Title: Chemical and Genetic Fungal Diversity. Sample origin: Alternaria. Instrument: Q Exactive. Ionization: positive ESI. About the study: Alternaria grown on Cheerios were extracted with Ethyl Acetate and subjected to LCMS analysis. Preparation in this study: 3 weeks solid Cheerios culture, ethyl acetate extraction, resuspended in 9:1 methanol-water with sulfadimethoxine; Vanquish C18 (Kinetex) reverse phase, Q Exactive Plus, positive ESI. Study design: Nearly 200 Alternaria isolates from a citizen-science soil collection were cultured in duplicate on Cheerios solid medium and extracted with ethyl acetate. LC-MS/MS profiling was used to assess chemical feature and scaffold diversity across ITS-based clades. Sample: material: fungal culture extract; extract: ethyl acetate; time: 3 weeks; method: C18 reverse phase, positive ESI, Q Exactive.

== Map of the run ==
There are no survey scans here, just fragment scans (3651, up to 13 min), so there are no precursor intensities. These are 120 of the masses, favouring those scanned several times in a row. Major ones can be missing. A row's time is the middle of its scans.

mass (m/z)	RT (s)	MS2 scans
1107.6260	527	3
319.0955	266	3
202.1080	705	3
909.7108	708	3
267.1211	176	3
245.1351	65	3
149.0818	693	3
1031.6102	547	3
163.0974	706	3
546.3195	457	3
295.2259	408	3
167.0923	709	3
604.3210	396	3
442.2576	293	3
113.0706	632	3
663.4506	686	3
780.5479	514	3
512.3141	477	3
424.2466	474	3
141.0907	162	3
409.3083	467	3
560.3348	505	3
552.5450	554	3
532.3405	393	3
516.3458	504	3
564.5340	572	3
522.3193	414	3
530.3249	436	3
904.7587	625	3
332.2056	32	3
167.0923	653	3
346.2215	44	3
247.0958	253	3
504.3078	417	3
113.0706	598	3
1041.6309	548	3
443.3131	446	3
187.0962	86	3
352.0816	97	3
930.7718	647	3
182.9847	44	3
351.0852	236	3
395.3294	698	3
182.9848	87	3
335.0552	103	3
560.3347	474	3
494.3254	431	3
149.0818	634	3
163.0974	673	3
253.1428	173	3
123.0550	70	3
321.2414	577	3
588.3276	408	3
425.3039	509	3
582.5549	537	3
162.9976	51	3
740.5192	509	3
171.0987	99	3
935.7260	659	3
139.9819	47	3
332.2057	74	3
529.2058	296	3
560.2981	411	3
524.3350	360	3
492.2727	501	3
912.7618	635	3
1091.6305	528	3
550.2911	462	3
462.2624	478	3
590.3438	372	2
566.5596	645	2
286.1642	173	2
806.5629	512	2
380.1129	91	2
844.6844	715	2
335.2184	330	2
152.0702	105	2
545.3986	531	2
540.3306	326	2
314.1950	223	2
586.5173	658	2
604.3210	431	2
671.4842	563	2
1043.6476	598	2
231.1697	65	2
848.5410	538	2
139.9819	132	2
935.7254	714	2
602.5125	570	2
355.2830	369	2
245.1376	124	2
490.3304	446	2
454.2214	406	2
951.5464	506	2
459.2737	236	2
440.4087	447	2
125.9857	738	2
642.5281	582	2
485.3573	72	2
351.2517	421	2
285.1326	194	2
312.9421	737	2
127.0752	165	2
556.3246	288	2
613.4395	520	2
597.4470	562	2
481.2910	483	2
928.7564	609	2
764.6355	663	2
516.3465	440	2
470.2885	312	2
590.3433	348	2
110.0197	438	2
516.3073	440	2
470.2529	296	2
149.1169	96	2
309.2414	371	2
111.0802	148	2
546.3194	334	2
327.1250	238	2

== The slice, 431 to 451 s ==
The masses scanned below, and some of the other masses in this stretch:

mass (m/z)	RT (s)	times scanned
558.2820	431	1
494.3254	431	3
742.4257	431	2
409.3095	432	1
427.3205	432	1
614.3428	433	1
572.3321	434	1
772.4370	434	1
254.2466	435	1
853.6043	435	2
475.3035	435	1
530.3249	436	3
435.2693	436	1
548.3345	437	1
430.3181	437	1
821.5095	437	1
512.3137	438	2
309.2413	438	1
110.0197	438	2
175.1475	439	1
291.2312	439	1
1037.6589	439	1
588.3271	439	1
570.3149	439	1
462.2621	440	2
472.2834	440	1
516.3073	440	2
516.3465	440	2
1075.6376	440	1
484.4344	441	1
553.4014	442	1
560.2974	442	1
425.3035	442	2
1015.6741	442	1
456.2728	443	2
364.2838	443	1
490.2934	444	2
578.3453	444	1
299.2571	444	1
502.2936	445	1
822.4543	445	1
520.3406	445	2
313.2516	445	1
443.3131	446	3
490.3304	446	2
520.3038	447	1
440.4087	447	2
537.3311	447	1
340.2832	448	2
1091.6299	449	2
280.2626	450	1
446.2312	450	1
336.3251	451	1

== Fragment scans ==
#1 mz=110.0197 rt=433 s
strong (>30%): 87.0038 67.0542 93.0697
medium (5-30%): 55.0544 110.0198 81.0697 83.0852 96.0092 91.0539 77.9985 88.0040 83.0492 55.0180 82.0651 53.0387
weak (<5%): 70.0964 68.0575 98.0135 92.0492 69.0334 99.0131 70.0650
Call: Reads as inorganic or metal-containing ion. A better scan would help confirm this.

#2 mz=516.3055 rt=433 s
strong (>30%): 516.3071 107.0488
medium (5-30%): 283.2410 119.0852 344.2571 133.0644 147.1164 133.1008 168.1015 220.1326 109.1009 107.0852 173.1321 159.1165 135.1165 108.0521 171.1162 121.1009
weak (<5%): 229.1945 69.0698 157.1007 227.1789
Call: Best ion formula, uncertain: C31H43NNaO4+. This ion alone may not settle the call.
Assigned peaks:
  69.0698 = C5H9+
  107.0488 = C7H7O+
  107.0852 = C8H11+
  109.1009 = C8H13+
  119.0852 = C9H11+
  133.0644 = C9H9O+
  135.1165 = C10H15+
  157.1007 = C12H13+
  159.1165 = C12H15+
  168.1015 = C9H14NO2+
  171.1162 = C13H15+
  173.1321 = C13H17+
  220.1326 = C13H18NO2+
  227.1789 = C17H23+
  229.1945 = C17H25+
  283.2410 = C21H31+
  344.2571 = C22H34NO2+
  516.3071 = C31H43NNaO4+ precursor

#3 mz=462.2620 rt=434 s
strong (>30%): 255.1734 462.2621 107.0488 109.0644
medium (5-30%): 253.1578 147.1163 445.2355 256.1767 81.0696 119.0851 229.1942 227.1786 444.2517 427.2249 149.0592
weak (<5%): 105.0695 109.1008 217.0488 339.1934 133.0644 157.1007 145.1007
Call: Ion formula C29H36NO4+; adduct and structure open.
Assigned peaks:
  81.0696 = C6H9+
  105.0695 = C8H9+
  107.0488 = C7H7O+
  109.0644 = C7H9O+
  119.0851 = C9H11+
  149.0592 = C9H9O2+
  227.1786 = C17H23+
  229.1942 = C17H25+
  253.1578 = C18H21O+
  255.1734 = C18H23O+
  427.2249 = C29H31O3+
  444.2517 = C29H34NO3+
  445.2355 = C29H33O4+
  462.2621 = C29H36NO4+ precursor

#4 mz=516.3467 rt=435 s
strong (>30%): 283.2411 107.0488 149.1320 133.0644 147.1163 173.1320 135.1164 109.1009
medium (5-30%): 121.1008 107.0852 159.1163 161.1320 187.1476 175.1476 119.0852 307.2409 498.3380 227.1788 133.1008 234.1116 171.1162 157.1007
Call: Formula candidates: C34H46NO3+, score 0.60. If C34H46NO3+: assigned ions: 307.2409 C23H31+, 283.2411 C21H31+, 234.1116 C13H16NO3+, 227.1788 C17H23+, 187.1476 C14H19+, 175.1476 C13H19+, 173.1320 C13H17+, 171.1162 C13H15+, 161.1320 C12H17+, 159.1163 C12H15+, 157.1007 C12H13+, 149.1320 C11H17+, 135.1164 C10H15+, 133.0644 C9H9O+, 119.0852 C9H11+, 109.1009 C8H13+, 107.0852 C8H11+, 107.0488 C7H7O+.

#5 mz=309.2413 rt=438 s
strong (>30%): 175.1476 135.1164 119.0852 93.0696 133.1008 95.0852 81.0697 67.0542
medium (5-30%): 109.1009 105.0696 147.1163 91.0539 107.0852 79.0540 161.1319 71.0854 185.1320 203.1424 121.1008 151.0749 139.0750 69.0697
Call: Level 3: related to the [M+H]+ ion of 14-(hydroxymethyl)-5,9-dimethyltetracyclo[11.2.1.0,.0,]hexadecan-5-ol, CC1(O)CCCC2(C)C1CCC13CC(CO)C(CCC12)C3, with +O (+15.9949 Da). (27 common, 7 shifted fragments) Likely C19H32O3, observed as [M+H]+. The formula is firmer than the structure.
Assigned peaks:
  67.0542 = C5H7+
  69.0697 = C5H9+
  71.0854 = C5H11+
  79.0540 = C6H7+
  81.0697 = C6H9+
  91.0539 = C7H7+
  93.0696 = C7H9+
  95.0852 = C7H11+
  105.0696 = C8H9+
  107.0852 = C8H11+
  109.1009 = C8H13+
  119.0852 = C9H11+
  135.1164 = C10H15+
  139.0750 = C8H11O2+
  161.1319 = C12H17+

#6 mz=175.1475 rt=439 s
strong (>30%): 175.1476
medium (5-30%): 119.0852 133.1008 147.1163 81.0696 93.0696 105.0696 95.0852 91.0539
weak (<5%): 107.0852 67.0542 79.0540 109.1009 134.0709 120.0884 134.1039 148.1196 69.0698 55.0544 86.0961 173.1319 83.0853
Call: Ion formula C13H19+; adduct and structure open.
Assigned peaks:
  55.0544 = C4H7+
  67.0542 = C5H7+
  69.0698 = C5H9+
  79.0540 = C6H7+
  81.0696 = C6H9+
  91.0539 = C7H7+
  93.0696 = C7H9+
  95.0852 = C7H11+
  105.0696 = C8H9+
  107.0852 = C8H11+
  109.1009 = C8H13+
  119.0852 = C9H11+
  175.1476 = C13H19+ precursor

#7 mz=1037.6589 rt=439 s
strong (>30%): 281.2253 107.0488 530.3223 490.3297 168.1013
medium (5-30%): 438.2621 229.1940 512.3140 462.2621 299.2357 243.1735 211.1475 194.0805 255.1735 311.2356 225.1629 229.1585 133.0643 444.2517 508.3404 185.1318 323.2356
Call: Low-mass fragments fit 107.0488 C7H7O+.

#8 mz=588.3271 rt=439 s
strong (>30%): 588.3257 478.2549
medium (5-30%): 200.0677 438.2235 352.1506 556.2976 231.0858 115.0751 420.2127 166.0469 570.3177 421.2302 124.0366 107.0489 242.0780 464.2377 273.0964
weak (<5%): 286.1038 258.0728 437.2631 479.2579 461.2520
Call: Formula candidates: C29H51NO9P+, score 0.78. Top candidate: [M+H]+ of C29H50NO9P. If C29H51NO9P+: fragments: 570.3177 C29H49NO8P+, 478.2549 C22H41NO8P+, 438.2235 C19H37NO8P+, 420.2127 C19H35NO7P+, 352.1506 C14H27NO7P+, 286.1038 C9H21NO7P+, 258.0728 C7H17NO7P+, 242.0780 C7H17NO6P+, 231.0858 C10H15O6+, 200.0677 C5H15NO5P+, 115.0751 C6H11O2+, 107.0489 C7H7O+. Precursor loses H2O to 570.3177.

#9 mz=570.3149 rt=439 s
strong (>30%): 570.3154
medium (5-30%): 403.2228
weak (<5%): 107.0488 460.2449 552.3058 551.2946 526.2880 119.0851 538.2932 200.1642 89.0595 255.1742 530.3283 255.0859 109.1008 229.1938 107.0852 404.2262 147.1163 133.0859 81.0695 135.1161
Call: Formula candidates: C27H50NNaO8P+, score 0.56; C31H44N3O7+, score 0.26. Top candidate: [M+Na]+ of C27H50NO8P. If C27H50NNaO8P+: assigned ions: 552.3058 C27H48NNaO7P+, 526.2880 C25H46NNaO7P+, 460.2449 C22H39NO7P+, 255.1742 C18H23O+, 229.1938 C17H25+, 200.1642 C11H22NO2+, 135.1161 C10H15+, 119.0851 C9H11+, 109.1008 C8H13+, 107.0852 C8H11+, 107.0488 C7H7O+, 81.0695 C6H9+. Precursor loses H2O to 552.3058.

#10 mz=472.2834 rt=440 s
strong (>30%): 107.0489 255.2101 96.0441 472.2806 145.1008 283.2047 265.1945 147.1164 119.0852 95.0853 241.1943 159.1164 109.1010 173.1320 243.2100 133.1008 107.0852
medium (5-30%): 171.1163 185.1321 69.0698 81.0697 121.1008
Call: C31H38NO3+ fits the precursor's mass; [M+H]+ of C31H37NO3. Structure not assigned.
Assigned peaks:
  69.0698 = C5H9+
  81.0697 = C6H9+
  95.0853 = C7H11+
  96.0441 = C5H6NO+
  107.0489 = C7H7O+
  107.0852 = C8H11+
  109.1010 = C8H13+
  119.0852 = C9H11+
  145.1008 = C11H13+
  159.1164 = C12H15+
  171.1163 = C13H15+
  173.1320 = C13H17+
  185.1321 = C14H17+
  241.1943 = C18H25+
  243.2100 = C18H27+
  255.2101 = C19H27+
  265.1945 = C20H25+
  283.2047 = C20H27O+
  472.2806 = C31H38NO3+ precursor

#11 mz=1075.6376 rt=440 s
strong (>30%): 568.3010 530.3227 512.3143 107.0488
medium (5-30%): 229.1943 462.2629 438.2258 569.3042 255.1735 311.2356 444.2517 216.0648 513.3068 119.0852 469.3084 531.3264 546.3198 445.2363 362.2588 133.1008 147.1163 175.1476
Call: Low-mass fragments fit 119.0852 C9H11+, 107.0488 C7H7O+.

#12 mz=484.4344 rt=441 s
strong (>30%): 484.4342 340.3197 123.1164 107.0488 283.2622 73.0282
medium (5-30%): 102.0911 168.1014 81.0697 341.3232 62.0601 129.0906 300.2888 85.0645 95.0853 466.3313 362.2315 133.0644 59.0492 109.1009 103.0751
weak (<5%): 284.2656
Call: Best ion formula, uncertain: C29H58NO4+.
Assigned peaks:
  59.0492 = C3H7O+
  62.0601 = C2H8NO+
  73.0282 = C3H5O2+
  81.0697 = C6H9+
  85.0645 = C5H9O+
  95.0853 = C7H11+
  102.0911 = C5H12NO+
  103.0751 = C5H11O2+
  107.0488 = C7H7O+
  109.1009 = C8H13+
  123.1164 = C9H15+
  129.0906 = C7H13O2+
  133.0644 = C9H9O+
  168.1014 = C9H14NO2+
  283.2622 = C18H35O2+
  300.2888 = C18H38NO2+
  340.3197 = C21H42NO2+
  484.4342 = C29H58NO4+ precursor

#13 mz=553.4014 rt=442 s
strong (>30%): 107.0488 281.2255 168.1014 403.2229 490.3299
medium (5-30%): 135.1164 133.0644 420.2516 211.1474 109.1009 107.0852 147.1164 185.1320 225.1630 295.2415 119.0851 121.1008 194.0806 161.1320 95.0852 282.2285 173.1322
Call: Formula candidates: C31H57N2O4S+, score 0.14. Low-mass fragments fit 173.1322 C13H17+, 161.1320 C12H17+, 135.1164 C10H15+, 119.0851 C9H11+, 109.1009 C8H13+, 107.0852 C8H11+, 107.0488 C7H7O+, 95.0852 C7H11+.

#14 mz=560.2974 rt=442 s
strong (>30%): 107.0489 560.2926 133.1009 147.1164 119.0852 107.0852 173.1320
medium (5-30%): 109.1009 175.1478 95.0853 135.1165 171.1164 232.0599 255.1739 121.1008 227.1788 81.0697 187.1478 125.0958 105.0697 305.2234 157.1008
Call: Formula candidates: C27H47NO9P+, score 0.60; C34H42NO6+, score 0.30. Top candidate: [M+H]+ of C27H46NO9P. If C27H47NO9P+: assigned ions: 305.2234 C16H34O3P+, 255.1739 C18H23O+, 232.0599 C12H10NO4+, 227.1788 C17H23+, 187.1478 C14H19+, 175.1478 C13H19+, 173.1320 C13H17+, 171.1164 C13H15+, 157.1008 C12H13+, 135.1165 C10H15+, 125.0958 C8H13O+, 119.0852 C9H11+, 109.1009 C8H13+, 107.0852 C8H11+, 107.0489 C7H7O+, 105.0697 C8H9+, 95.0853 C7H11+, 81.0697 C6H9+.

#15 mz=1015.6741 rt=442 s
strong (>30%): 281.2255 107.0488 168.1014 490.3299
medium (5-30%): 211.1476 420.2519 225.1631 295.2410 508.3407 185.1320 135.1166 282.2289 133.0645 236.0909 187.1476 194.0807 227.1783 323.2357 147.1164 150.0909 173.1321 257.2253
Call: Low-mass fragments fit 173.1321 C13H17+, 150.0909 C9H12NO+, 135.1166 C10H15+, 107.0488 C7H7O+.

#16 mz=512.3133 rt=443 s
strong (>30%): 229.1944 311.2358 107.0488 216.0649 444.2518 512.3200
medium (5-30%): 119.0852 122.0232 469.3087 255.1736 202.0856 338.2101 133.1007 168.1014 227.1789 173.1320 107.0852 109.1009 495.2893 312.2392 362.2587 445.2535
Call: C34H42NO3+; most likely C34H41NO3 as [M+H]+. No structure assigned.
Assigned peaks:
  107.0488 = C7H7O+
  107.0852 = C8H11+
  109.1009 = C8H13+
  119.0852 = C9H11+
  122.0232 = C6H4NO2+
  168.1014 = C9H14NO2+
  173.1320 = C13H17+
  202.0856 = C12H12NO2+
  216.0649 = C12H10NO3+
  227.1789 = C17H23+
  229.1944 = C17H25+
  255.1736 = C18H23O+
  311.2358 = C22H31O+
  338.2101 = C22H28NO2+
  444.2518 = C29H34NO3+
  469.3087 = C33H41O2+
  495.2893 = C34H39O3+
  512.3200 = C34H42NO3+ precursor
Candidates for C34H41NO3 [M+H]+, with the chance of each:
  CC1=CC2(C)C(=C(C)C3C4CC(C)CC(C)C4C4Oc5ccc(cc5)CC5C=C(C(=O)C2C43)C(O)=N5)C1C (in silico): 6%
  C=CC(C)=CC1(C)C=C(C)C2C3CC(C)CC(C)C3C3Oc4ccc(cc4)CC4C=C(C(=O)N4)C(=O)C1C32 (in silico): 4%
  other: 90%

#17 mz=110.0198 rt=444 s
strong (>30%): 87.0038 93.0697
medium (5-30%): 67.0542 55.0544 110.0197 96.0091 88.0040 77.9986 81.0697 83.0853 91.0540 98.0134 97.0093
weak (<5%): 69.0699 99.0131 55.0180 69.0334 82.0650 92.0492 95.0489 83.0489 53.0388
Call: Reads as inorganic or metal-containing ion. A better scan would help confirm this.

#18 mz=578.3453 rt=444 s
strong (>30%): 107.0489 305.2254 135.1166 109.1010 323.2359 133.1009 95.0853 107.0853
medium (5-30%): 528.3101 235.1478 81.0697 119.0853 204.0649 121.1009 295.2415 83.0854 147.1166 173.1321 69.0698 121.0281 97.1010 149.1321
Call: Formula candidates: C35H48NO6+, score 0.76. If C35H48NO6+: fragment formulas: 528.3101 C34H42NO4+, 323.2359 C23H31O+, 305.2254 C23H29+, 295.2415 C22H31+, 235.1478 C18H19+, 204.0649 C11H10NO3+, 173.1321 C13H17+, 149.1321 C11H17+, 135.1166 C10H15+, 121.0281 C7H5O2+, 119.0853 C9H11+, 109.1010 C8H13+, 107.0853 C8H11+, 107.0489 C7H7O+, 97.1010 C7H13+, 95.0853 C7H11+, 83.0854 C6H11+, 81.0697 C6H9+, 69.0698 C5H9+.

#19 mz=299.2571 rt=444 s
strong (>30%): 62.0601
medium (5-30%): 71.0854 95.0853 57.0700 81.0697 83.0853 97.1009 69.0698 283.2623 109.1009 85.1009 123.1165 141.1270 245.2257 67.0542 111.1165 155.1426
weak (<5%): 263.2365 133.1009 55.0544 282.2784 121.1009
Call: Ion formula C18H35O3+; adduct and structure open.
Assigned peaks:
  55.0544 = C4H7+
  57.0700 = C4H9+
  67.0542 = C5H7+
  69.0698 = C5H9+
  71.0854 = C5H11+
  81.0697 = C6H9+
  83.0853 = C6H11+
  85.1009 = C6H13+
  95.0853 = C7H11+
  97.1009 = C7H13+
  109.1009 = C8H13+
  111.1165 = C8H15+
  123.1165 = C9H15+
  141.1270 = C9H17O+
  155.1426 = C10H19O+
  245.2257 = C18H29+
  263.2365 = C18H31O+
Candidates for C18H34O3 [M+H]+, with the chance of each:
  10-Oxooctadecanoic acid, CCCCCCCCC(=O)CCCCCCCCC(=O)O: 12%
  FA 18:1+1O, CCCCCCCCC1OC1CCCCCCCC(=O)O: 7%
  other: 81%

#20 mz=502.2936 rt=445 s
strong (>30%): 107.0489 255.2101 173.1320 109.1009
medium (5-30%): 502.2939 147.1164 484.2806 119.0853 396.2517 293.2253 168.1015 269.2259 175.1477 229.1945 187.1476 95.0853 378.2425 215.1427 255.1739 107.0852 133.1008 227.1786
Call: C32H40NO4+; most likely C32H39NO4 as [M+H]+. No structure assigned.
Assigned peaks:
  95.0853 = C7H11+
  107.0489 = C7H7O+
  107.0852 = C8H11+
  109.1009 = C8H13+
  119.0853 = C9H11+
  168.1015 = C9H14NO2+
  173.1320 = C13H17+
  175.1477 = C13H19+
  187.1476 = C14H19+
  215.1427 = C15H19O+
  227.1786 = C17H23+
  229.1945 = C17H25+
  255.1739 = C18H23O+
  255.2101 = C19H27+
  269.2259 = C20H29+
  293.2253 = C22H29+
  378.2425 = C25H32NO2+
  396.2517 = C25H34NO3+
  502.2939 = C32H40NO4+ precursor

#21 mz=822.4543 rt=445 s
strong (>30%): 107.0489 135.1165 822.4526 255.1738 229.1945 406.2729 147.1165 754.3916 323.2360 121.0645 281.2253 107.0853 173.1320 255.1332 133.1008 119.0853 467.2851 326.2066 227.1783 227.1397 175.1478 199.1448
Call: Precursor loses C5H8 to 754.3916. Low-mass fragments fit 173.1320 C13H17+, 135.1165 C10H15+, 121.0645 C8H9O+, 119.0853 C9H11+, 107.0853 C8H11+, 107.0489 C7H7O+.

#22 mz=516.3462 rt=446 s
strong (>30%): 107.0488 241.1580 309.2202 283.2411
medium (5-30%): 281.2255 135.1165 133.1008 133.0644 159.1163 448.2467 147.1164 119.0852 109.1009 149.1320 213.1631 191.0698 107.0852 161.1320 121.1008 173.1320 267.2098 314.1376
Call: Formula candidates: C34H46NO3+, score 0.61. If C34H46NO3+: assigned ions: 309.2202 C22H29O+, 283.2411 C21H31+, 281.2255 C21H29+, 267.2098 C20H27+, 241.1580 C17H21O+, 213.1631 C16H21+, 191.0698 C11H11O3+, 173.1320 C13H17+, 161.1320 C12H17+, 159.1163 C12H15+, 149.1320 C11H17+, 135.1165 C10H15+, 133.0644 C9H9O+, 119.0852 C9H11+, 109.1009 C8H13+, 107.0852 C8H11+, 107.0488 C7H7O+.

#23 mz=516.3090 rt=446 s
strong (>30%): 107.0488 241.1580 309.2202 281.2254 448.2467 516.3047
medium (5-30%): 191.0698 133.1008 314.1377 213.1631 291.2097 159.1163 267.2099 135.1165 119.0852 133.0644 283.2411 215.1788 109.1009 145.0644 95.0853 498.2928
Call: Formula candidates: C33H42NO4+, score 0.82; C25H46N3O6S+, score 0.16. If C33H42NO4+: fragments: 448.2467 C28H34NO4+, 314.1377 C18H20NO4+, 309.2202 C22H29O+, 291.2097 C22H27+, 283.2411 C21H31+, 281.2254 C21H29+, 267.2099 C20H27+, 241.1580 C17H21O+, 215.1788 C16H23+, 213.1631 C16H21+, 191.0698 C11H11O3+, 159.1163 C12H15+, 145.0644 C10H9O+, 135.1165 C10H15+, 133.0644 C9H9O+, 119.0852 C9H11+, 109.1009 C8H13+, 107.0488 C7H7O+, 95.0853 C7H11+. Precursor loses C5H8 to 448.2467.

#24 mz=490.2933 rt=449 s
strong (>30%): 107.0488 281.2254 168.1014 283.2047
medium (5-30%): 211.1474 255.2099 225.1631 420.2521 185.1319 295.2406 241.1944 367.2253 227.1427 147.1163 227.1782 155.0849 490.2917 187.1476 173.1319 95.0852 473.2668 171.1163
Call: C31H40NO4+; most likely C31H39NO4 as [M+H]+. No structure assigned.
Assigned peaks:
  95.0852 = C7H11+
  107.0488 = C7H7O+
  155.0849 = C12H11+
  168.1014 = C9H14NO2+
  171.1163 = C13H15+
  173.1319 = C13H17+
  185.1319 = C14H17+
  187.1476 = C14H19+
  211.1474 = C16H19+
  225.1631 = C17H21+
  227.1427 = C16H19O+
  227.1782 = C17H23+
  241.1944 = C18H25+
  255.2099 = C19H27+
  281.2254 = C21H29+
  283.2047 = C20H27O+
  295.2406 = C22H31+
  367.2253 = C24H31O3+
  420.2521 = C27H34NO3+
  473.2668 = C31H37O4+
  490.2917 = C31H40NO4+ precursor
Candidates for C31H39NO4 [M+H]+, with the chance of each:
  Pyrrocidine B, C=CC1C=C(C)C2C3C(Oc4ccc(cc4)CC4(O)CC(C(=O)N4)C(=O)C13)C1C(C)CC(C)CC21C: 47%
  other: 53%

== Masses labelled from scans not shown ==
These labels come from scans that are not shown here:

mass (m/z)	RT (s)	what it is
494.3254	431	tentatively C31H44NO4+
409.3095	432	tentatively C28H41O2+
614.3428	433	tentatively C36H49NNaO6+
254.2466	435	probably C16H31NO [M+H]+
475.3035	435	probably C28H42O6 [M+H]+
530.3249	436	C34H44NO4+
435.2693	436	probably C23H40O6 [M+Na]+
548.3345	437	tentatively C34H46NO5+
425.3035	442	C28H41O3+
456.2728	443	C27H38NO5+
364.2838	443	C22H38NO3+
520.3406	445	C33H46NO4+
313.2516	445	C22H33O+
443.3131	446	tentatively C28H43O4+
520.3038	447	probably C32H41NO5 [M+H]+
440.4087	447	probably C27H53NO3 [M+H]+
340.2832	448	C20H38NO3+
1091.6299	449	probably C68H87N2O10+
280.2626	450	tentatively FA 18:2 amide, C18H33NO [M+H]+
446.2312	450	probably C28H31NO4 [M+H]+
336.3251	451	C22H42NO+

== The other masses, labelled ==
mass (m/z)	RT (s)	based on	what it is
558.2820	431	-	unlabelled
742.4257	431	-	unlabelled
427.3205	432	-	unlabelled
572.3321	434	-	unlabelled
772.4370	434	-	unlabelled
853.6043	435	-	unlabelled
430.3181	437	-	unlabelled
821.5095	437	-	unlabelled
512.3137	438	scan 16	probably C34H41NO3 [M+H]+
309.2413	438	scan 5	probably C19H32O3 [M+H]+
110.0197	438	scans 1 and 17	probably an inorganic or metal-containing ion
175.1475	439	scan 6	C13H19+
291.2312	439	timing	probably [M+H-H2O]+ of the molecule that gives 309.2413 (C19H32O3)
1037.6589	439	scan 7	unlabelled
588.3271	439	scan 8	unlabelled
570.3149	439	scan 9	unlabelled
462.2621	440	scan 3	C29H36NO4+
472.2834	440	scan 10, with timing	probably [M+H-H2O]+ of the molecule that gives 490.2934 (C31H39NO4)
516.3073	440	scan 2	tentatively C31H43NNaO4+
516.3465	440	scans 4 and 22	unlabelled
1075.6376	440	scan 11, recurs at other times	unlabelled (perhaps background, or a peak's tail)
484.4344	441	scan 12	tentatively C29H58NO4+
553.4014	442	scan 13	unlabelled
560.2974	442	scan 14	unlabelled
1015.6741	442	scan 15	unlabelled
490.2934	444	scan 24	probably C31H39NO4 [M+H]+
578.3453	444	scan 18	unlabelled
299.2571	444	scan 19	C18H35O3+
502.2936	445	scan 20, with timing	probably [M+H-H2O]+ of the molecule that gives 520.3038 (C32H41NO5)
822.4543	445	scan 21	unlabelled
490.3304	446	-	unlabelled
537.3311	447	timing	probably [M+NH4]+ of the molecule that gives 520.3038 (C32H41NO5)

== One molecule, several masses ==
- At 438 s, 2 masses probably come from one molecule, C19H32O3: 309.2413 [M+H]+ and 291.2312 [M+H-H2O]+.
- At 444 s, 2 masses probably come from one molecule, C31H39NO4: 490.2934 [M+H]+ and 472.2834 [M+H-H2O]+.
- At 447 s, 3 masses probably come from one molecule, C32H41NO5: 520.3038 [M+H]+, 537.3311 [M+NH4]+ and 502.2936 [M+H-H2O]+.